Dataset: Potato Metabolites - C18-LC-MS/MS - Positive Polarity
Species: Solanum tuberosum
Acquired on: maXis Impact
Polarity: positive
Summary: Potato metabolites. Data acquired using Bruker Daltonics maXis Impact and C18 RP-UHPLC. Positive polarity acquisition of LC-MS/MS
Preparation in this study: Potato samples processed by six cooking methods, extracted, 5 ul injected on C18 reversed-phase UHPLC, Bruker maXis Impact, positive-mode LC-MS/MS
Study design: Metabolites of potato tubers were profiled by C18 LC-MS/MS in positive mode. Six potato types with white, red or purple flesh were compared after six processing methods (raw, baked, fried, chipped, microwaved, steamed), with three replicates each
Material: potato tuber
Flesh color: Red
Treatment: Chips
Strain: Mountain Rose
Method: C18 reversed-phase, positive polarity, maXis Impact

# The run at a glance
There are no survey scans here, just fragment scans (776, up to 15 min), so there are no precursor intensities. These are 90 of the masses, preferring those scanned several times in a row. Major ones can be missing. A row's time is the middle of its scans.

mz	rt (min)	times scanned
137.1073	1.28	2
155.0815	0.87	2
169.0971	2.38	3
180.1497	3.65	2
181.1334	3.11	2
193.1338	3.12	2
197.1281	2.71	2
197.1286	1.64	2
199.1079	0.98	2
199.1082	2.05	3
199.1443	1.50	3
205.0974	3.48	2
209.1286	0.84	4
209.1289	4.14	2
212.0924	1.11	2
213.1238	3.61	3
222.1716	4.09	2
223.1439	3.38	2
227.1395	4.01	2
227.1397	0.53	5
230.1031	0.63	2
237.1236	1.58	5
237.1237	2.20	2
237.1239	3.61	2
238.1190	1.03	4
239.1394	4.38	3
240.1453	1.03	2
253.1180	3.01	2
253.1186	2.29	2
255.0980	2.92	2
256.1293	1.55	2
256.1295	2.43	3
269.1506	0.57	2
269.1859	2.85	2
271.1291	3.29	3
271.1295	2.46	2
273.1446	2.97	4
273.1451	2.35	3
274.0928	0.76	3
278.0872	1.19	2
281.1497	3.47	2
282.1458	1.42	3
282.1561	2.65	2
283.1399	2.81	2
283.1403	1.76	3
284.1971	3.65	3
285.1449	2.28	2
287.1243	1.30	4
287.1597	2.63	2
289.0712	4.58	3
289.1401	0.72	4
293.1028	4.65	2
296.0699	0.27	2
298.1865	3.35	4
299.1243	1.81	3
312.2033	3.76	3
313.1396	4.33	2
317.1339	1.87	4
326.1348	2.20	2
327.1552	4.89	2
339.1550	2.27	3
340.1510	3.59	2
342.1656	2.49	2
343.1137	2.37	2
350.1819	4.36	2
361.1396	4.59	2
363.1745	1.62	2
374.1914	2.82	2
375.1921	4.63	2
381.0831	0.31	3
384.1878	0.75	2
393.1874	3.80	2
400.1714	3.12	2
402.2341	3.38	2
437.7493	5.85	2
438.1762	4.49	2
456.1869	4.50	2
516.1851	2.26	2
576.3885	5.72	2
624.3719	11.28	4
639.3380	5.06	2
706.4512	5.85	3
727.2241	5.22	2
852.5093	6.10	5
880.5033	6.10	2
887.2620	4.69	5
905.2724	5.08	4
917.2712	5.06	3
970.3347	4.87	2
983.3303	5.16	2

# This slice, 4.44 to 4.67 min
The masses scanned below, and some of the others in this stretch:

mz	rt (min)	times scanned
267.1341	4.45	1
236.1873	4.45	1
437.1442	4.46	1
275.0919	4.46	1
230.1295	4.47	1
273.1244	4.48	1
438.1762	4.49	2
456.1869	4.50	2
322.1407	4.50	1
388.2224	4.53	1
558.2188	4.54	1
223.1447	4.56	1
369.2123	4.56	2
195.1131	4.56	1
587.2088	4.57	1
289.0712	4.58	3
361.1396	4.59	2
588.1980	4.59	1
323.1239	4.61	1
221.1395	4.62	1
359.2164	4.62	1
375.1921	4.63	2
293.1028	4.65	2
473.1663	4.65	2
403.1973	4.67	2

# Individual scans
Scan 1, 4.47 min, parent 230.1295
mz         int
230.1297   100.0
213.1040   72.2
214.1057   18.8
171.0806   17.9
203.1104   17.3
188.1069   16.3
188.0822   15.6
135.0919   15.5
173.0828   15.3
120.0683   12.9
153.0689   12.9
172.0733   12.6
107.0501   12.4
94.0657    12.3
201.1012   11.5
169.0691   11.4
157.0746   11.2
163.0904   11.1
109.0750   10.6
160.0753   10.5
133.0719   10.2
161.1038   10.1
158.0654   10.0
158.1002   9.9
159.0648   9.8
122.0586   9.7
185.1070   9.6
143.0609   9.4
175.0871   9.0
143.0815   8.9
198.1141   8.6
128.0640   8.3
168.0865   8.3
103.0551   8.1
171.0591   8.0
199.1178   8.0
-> Composition C13H16N3O+; not identified further. This scan alone may not settle the call.

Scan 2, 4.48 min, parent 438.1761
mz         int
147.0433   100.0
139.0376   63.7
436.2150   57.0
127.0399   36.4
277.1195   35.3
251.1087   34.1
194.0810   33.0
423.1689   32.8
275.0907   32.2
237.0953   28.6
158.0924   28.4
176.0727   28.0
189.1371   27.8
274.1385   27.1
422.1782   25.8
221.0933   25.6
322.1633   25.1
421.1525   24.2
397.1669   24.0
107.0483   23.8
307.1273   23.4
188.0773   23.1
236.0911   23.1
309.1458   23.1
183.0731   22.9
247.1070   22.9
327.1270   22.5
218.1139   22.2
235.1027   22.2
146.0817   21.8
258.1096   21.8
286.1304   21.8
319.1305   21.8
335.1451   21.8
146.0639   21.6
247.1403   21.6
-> Low-mass fragments fit 146.0817 C6H12NO3+.

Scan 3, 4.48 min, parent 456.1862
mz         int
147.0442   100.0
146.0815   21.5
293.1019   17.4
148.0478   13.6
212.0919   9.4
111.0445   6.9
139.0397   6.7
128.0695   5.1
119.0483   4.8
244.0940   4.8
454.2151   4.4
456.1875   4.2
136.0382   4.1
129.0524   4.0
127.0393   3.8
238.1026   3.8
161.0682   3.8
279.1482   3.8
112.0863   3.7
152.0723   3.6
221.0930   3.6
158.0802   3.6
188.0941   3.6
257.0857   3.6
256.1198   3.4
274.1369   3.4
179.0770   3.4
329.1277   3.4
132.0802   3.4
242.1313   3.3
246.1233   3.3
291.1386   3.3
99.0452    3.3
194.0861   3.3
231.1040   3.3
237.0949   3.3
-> Likely formula C21H29NO10 ([M+H]+, ion C21H30NO10+). (p = 0.71).
Fragment ions: 456.1875 precursor; 293.1019 C15H17O6+ loss of C6H13NO4; 212.0919 C10H14NO4+; 147.0442 C9H7O2+; 146.0815 C6H12NO3+; 139.0397 C7H7O3+; 136.0382 C7H6NO2+; 128.0695 C6H10NO2+; 119.0483 C8H7O+; 111.0445 C6H7O2+

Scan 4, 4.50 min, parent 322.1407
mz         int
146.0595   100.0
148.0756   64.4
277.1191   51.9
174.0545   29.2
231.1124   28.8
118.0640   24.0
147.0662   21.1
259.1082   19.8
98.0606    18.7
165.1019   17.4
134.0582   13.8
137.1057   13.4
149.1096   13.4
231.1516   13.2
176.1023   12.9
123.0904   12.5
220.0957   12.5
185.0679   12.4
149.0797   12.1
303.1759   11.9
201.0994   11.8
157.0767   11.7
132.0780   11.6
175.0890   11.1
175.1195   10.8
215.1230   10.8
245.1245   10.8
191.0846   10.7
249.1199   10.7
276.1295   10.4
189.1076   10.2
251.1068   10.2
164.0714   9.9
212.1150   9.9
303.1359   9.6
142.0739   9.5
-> Best ion formula, uncertain: C15H20N3O5+. This scan alone may not settle the call. (p = 0.62).
Fragment ions: 277.1191 C14H17N2O4+ loss of CH3NO; 259.1082 C14H15N2O3+ loss of CH5NO2; 251.1068 C15H13N3O+•; 231.1124 C13H15N2O2+ loss of C2H5NO3; 220.0957 C12H14NO3+ loss of C3H6N2O2; 185.0679 C8H11NO4+•; 176.1023 C6H14N3O3+ loss of C9H6O2; 174.0545 C10H8NO2+ loss of C5H12N2O3; 165.1019 C9H13N2O+ loss of C6H7NO4; 164.0714 C9H10NO2+ loss of C6H10N2O3; 157.0767 C10H9N2+ loss of C5H11NO5; 148.0756 C9H10NO+ loss of C6H10N2O4; 147.0662 C6H11O4+ loss of C9H9N3O; 146.0595 C9H8NO+ loss of C6H12N2O4; 123.0904 C7H11N2+ loss of C8H9NO5; 118.0640 C8H8N+; 98.0606 C5H8NO+

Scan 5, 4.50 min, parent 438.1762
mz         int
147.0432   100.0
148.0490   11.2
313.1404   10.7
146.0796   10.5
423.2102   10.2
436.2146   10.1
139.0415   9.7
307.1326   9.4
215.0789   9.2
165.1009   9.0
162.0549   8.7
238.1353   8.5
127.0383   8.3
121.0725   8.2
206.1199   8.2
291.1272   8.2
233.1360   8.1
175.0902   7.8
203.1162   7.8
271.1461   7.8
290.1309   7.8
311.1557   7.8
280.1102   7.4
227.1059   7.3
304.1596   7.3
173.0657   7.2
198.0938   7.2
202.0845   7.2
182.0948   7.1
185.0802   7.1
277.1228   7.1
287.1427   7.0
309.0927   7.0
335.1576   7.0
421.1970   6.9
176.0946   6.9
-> Best ion formula, uncertain: C21H28NO9+. Another ion of the same compound would help confirm this. (p = 0.72).
Fragment ions: 307.1326 C20H19O3+; 277.1228 C19H17O2+; 227.1059 C15H15O2+; 185.0802 C9H13O4+; 162.0549 C9H8NO2+; 147.0432 C9H7O2+; 127.0383 C6H7O3+

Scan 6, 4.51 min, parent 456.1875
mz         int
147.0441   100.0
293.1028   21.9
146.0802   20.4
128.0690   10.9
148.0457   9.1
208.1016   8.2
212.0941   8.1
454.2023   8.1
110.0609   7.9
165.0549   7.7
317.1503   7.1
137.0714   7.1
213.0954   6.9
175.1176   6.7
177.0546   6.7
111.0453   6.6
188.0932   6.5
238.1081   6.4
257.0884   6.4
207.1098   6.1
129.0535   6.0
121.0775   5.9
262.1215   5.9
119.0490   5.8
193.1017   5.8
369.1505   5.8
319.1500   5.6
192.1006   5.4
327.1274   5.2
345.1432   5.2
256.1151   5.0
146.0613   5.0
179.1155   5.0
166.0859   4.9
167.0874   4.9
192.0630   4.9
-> Best ion formula, uncertain: C21H30NO10+. This scan alone may not settle the call. (p = 0.73).
Fragment ions: 327.1274 C12H23O10+ loss of C9H7N; 293.1028 C15H17O6+ loss of C6H13NO4; 262.1215 C18H16NO+; 238.1081 C12H16NO4+; 213.0954 C7H17O7+; 193.1017 C15H13+; 192.1006 C11H14NO2+; 177.0546 C10H9O3+; 166.0859 C9H12NO2+; 165.0549 C9H9O3+; 147.0441 C9H7O2+; 146.0802 C6H12NO3+; 129.0535 C6H9O3+; 119.0490 C8H7O+; 110.0609 C6H8NO+

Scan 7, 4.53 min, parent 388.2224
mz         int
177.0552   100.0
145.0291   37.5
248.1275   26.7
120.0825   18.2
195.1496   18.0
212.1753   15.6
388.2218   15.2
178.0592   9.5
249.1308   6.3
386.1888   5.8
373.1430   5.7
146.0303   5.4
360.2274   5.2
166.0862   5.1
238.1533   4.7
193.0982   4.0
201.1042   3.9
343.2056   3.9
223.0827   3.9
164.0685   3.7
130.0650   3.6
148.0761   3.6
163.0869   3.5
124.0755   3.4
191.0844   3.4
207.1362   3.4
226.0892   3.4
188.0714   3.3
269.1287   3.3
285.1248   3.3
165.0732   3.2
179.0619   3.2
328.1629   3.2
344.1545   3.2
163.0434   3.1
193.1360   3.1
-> Likely formula C21H29N3O4 ([M+H]+, ion C21H30N3O4+). (p = 0.72).
Fragment ions: 388.2218 precursor; 360.2274 C20H30N3O3+ loss of CO; 248.1275 C14H18NO3+ loss of C7H12N2O; 238.1533 C12H20N3O2+ loss of C9H10O2; 212.1753 C11H22N3O+ loss of C10H8O3; 195.1496 C11H19N2O+ loss of C10H11NO3; 193.0982 C10H13N2O2+ loss of C11H17NO2; 177.0552 C10H9O3+; 166.0862 C9H12NO2+; 145.0291 C9H5O2+

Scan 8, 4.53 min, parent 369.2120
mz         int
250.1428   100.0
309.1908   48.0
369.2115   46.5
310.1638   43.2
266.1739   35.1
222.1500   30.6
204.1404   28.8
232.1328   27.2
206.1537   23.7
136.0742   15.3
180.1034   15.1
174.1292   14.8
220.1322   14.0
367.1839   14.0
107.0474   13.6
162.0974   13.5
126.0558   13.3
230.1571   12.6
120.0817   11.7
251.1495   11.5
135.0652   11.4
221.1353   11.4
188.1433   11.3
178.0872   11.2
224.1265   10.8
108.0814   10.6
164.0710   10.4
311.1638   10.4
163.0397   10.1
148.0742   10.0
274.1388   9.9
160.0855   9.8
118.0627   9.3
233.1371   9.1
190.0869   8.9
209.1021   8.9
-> Neutral losses: C2H4O2 to 309.1908. Low-mass fragments fit 126.0558 C6H8NO2+, 120.0817 C8H10N+, 108.0814 C7H10N+.

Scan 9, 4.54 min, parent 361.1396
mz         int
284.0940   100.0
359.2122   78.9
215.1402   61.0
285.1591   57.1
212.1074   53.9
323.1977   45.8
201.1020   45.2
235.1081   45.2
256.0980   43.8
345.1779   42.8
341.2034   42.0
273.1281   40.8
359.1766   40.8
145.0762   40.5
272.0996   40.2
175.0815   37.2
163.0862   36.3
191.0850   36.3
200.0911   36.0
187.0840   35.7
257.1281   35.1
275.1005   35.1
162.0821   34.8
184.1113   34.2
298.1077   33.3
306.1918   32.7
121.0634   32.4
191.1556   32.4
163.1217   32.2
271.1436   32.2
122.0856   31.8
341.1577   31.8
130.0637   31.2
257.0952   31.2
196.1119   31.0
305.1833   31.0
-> Composition C18H21N2O6+; not identified further. This scan alone may not settle the call.

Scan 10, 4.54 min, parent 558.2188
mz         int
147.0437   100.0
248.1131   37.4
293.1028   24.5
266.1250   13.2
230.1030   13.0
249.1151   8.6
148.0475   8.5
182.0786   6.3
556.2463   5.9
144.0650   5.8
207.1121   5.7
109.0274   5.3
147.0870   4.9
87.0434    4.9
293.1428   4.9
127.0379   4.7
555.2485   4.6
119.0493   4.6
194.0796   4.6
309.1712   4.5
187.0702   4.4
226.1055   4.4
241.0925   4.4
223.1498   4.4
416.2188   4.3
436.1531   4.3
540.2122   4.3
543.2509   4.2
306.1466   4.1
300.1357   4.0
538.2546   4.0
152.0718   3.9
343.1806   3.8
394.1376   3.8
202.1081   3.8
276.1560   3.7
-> Likely formula C25H35NO13 ([M+H]+, ion C25H36NO13+). (p = 0.88).
Fragment ions: 309.1712 C17H25O5+; 293.1028 C15H17O6+; 266.1250 C10H20NO7+; 248.1131 C10H18NO6+; 241.0925 C8H17O8+; 230.1030 C10H16NO5+; 226.1055 C11H16NO4+; 194.0796 C10H12NO3+; 147.0437 C9H7O2+; 144.0650 C6H10NO3+; 127.0379 C6H7O3+; 119.0493 C8H7O+; 109.0274 C6H5O2+; 87.0434 C4H7O2+

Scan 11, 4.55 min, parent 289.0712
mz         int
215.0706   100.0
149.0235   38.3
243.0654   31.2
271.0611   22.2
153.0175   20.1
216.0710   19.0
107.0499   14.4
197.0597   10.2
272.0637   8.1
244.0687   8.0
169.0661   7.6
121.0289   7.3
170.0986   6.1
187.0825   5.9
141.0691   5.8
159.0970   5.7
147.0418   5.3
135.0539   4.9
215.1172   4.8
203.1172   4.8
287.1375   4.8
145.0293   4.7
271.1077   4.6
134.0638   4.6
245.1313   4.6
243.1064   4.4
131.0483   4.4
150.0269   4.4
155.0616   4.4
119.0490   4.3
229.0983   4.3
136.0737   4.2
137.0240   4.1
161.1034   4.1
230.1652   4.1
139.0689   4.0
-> Tentatively Dihydrokaempferol, O=C1c2c(O)cc(O)cc2OC(c2ccc(O)cc2)C1O or a related isomer (C15H12O6, [M+H]+). (p = 0.68).
Fragment ions: 271.0611 C15H11O5+ loss of H2O; 243.0654 C14H11O4+ loss of CH2O2; 215.0706 C13H11O3+ loss of C2H2O3; 197.0597 C13H9O2+ loss of C2H4O4; 153.0175 C7H5O4+ loss of C8H8O2; 149.0235 C8H5O3+ loss of C7H8O3; 145.0293 C9H5O2+ loss of C6H8O4; 141.0691 C11H9+ loss of C4H4O6; 137.0240 C7H5O3+ loss of C8H8O3; 131.0483 C9H7O+ loss of C6H6O5; 121.0289 C7H5O2+ loss of C8H8O4; 119.0490 C8H7O+ loss of C7H6O5; 107.0499 C7H7O+ loss of C8H6O5

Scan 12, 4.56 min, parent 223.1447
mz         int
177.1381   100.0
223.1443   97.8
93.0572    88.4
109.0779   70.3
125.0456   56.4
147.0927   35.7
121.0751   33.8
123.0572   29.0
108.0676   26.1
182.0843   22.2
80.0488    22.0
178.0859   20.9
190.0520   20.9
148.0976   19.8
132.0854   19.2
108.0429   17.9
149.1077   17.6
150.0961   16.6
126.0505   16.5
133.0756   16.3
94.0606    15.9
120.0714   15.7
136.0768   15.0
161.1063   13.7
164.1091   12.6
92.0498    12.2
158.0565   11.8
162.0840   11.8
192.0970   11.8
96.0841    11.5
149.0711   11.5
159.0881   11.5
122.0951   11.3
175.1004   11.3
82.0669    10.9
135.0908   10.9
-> Best ion formula, uncertain: C12H19N2O2+.

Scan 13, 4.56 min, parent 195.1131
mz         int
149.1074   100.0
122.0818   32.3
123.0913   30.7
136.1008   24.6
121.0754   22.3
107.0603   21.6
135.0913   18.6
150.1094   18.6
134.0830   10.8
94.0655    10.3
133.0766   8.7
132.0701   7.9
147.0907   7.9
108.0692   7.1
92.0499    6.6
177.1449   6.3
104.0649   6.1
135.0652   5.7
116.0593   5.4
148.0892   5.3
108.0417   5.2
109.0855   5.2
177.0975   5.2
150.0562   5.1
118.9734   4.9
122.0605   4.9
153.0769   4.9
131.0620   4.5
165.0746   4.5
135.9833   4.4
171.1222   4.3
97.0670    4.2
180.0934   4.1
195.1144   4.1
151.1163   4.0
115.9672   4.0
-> Likely formula C10H14N2O2 ([M+H]+, ion C10H15N2O2+). (p = 0.91). Likely class: Diazines.
Fragment ions: 195.1144 precursor; 149.1074 C9H13N2+ loss of CH2O2; 134.0830 C8H10N2+•; 133.0766 C8H9N2+ loss of C2H6O2; 123.0913 C7H11N2+ loss of C3H4O2; 122.0605 C7H8NO+ loss of C3H7NO; 121.0754 C7H9N2+ loss of C3H6O2; 107.0603 C6H7N2+ loss of C4H8O2; 94.0655 C6H8N+ loss of C4H7NO2; 92.0499 C6H6N+ loss of C4H9NO2
Chance of each structure for C10H14N2O2 [M+H]+: 4-(5,6-dimethylpyrazin-2-yl)butanoic acid, Cc1ncc(CCCC(=O)O)nc1C (10%); Cc1cnc(C)c(CCCC(=O)O)n1 (in silico) (7%); Cc1cnc(CCCC(=O)O)c(C)n1 (in silico) (4%); none of these (79%)

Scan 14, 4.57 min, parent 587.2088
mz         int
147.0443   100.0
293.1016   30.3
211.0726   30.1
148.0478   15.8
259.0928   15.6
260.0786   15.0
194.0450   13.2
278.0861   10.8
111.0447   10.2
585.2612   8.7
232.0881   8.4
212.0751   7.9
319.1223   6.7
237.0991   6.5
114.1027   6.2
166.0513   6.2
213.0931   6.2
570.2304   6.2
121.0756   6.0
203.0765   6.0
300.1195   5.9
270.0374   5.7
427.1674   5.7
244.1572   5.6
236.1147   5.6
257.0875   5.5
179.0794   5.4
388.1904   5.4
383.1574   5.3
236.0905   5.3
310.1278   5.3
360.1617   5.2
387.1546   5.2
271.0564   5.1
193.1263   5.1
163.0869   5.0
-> Ranked ion formulas (unconfirmed): C25H35N2O14+, score 0.20. Low-mass fragments fit 121.0756 C7H9N2+, 111.0447 C6H7O2+.

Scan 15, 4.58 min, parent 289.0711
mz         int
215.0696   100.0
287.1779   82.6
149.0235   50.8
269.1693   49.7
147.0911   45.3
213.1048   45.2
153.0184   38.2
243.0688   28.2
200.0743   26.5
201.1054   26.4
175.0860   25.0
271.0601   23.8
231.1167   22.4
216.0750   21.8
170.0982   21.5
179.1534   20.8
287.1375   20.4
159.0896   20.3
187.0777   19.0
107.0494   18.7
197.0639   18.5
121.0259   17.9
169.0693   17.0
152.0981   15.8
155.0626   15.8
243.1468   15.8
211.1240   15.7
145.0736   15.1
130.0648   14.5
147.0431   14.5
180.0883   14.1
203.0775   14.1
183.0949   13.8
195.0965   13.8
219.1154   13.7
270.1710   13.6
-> Composition C15H13O6+; not identified further. Much of the strong signal is not assigned to this ion.

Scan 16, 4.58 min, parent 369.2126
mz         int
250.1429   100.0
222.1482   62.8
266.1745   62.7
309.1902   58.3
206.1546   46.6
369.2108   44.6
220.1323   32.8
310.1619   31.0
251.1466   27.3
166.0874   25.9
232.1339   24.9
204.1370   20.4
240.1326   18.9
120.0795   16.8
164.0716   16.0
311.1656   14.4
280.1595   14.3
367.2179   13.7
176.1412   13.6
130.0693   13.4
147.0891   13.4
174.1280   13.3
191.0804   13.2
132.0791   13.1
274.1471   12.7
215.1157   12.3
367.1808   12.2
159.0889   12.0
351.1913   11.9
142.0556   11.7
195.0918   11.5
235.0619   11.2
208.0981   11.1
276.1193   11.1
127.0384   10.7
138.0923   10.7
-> Ranked ion formulas (unconfirmed): C17H29N4O5+, score 0.09. Neutral losses: C2H4O2 to 309.1902. Low-mass fragments fit 174.1280 C12H16N+, 166.0874 C9H12NO2+, 138.0923 C8H12NO+.

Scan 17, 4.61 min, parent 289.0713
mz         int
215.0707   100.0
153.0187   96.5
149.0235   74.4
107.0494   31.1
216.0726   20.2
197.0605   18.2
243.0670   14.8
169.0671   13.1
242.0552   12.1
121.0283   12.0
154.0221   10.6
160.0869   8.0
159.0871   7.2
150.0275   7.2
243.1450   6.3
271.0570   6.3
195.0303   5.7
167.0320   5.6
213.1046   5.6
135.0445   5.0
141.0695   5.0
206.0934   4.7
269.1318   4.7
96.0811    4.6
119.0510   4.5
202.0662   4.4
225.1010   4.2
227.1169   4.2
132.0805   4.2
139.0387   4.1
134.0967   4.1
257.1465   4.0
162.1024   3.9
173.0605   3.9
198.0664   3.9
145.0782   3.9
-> Tentative: Dihydrokaempferol (C15H12O6, [M+H]+), O=C1c2c(O)cc(O)cc2OC(c2ccc(O)cc2)C1O, or a close isomer. Belongs to Phenylpropanoids and polyketides / Flavonoids.
Fragment ions: 215.0707 C13H11O3+ loss of C2H2O3; 197.0605 C13H9O2+ loss of C2H4O4; 153.0187 C7H5O4+ loss of C8H8O2; 149.0235 C8H5O3+ loss of C7H8O3; 139.0387 C7H7O3+ loss of C8H6O3; 135.0445 C8H7O2+ loss of C7H6O4; 121.0283 C7H5O2+ loss of C8H8O4; 107.0494 C7H7O+ loss of C8H6O5

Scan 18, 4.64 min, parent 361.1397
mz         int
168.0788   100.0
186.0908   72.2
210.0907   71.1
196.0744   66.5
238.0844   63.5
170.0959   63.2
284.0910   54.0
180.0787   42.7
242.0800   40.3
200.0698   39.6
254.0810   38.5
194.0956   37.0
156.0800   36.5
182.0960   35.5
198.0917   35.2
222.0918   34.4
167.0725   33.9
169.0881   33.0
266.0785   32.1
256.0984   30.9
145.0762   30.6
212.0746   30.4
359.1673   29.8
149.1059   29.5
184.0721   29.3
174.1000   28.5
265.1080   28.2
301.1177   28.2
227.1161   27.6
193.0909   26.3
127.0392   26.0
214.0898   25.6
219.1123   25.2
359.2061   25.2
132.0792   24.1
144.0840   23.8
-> Likely formula C18H20N2O6 ([M+H]+, ion C18H21N2O6+). (p = 0.90).
Fragment ions: 301.1177 C16H17N2O4+ loss of C2H4O2; 284.0910 C16H14NO4+ loss of C2H7NO2; 266.0785 C13H14O6+•; 265.1080 C14H17O5+ loss of C4H4N2O; 256.0984 C15H14NO3+ loss of C3H7NO3; 254.0810 C15H12NO3+ loss of C3H9NO3; 242.0800 C14H12NO3+ loss of C4H9NO3; 238.0844 C15H12NO2+ loss of C3H9NO4; 227.1161 C14H15N2O+ loss of C4H6O5; 222.0918 C15H12NO+ loss of C3H9NO5; 219.1123 C12H15N2O2+ loss of C6H6O4; 210.0907 C14H12NO+ loss of C4H9NO5; 200.0698 C12H10NO2+ loss of C6H11NO4; 198.0917 C13H12NO+ loss of C5H9NO5; 196.0744 C13H10NO+ loss of C5H11NO5; 194.0956 C14H12N+ loss of C4H9NO6; 186.0908 C12H12NO+ loss of C6H9NO5; 182.0960 C13H12N+ loss of C5H9NO6; 180.0787 C10H12O3+•; 170.0959 C12H12N+ loss of C6H9NO6; 169.0881 C12H11N+•; 168.0788 C9H12O3+•; 167.0725 C12H9N+•; 156.0800 C11H10N+; 145.0762 C9H9N2+; 127.0392 C6H7O3+

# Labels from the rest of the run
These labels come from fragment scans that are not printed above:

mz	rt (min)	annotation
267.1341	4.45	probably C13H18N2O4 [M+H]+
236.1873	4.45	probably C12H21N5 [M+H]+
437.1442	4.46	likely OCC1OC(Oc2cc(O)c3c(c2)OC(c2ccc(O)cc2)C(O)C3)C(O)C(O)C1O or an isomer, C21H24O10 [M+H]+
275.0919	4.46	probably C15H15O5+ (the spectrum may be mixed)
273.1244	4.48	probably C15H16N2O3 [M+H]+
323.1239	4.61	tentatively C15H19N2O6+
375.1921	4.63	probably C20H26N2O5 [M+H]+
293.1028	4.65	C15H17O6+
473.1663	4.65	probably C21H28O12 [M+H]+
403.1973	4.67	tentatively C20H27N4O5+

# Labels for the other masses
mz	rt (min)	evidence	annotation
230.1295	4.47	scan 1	probably C13H16N3O+
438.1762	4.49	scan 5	tentatively C21H28NO9+
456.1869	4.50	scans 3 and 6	probably C21H29NO10 [M+H]+
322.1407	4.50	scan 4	tentatively C15H20N3O5+
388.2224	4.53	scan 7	probably C21H29N3O4 [M+H]+
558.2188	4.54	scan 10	probably C25H35NO13 [M+H]+
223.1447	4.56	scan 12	tentatively C12H19N2O2+
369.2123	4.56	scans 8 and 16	unassigned
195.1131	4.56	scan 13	probably C10H14N2O2 [M+H]+
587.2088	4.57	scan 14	unassigned
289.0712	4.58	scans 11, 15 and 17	tentatively Dihydrokaempferol or an isomer, C15H12O6 [M+H]+
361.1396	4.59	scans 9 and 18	probably C18H20N2O6 [M+H]+
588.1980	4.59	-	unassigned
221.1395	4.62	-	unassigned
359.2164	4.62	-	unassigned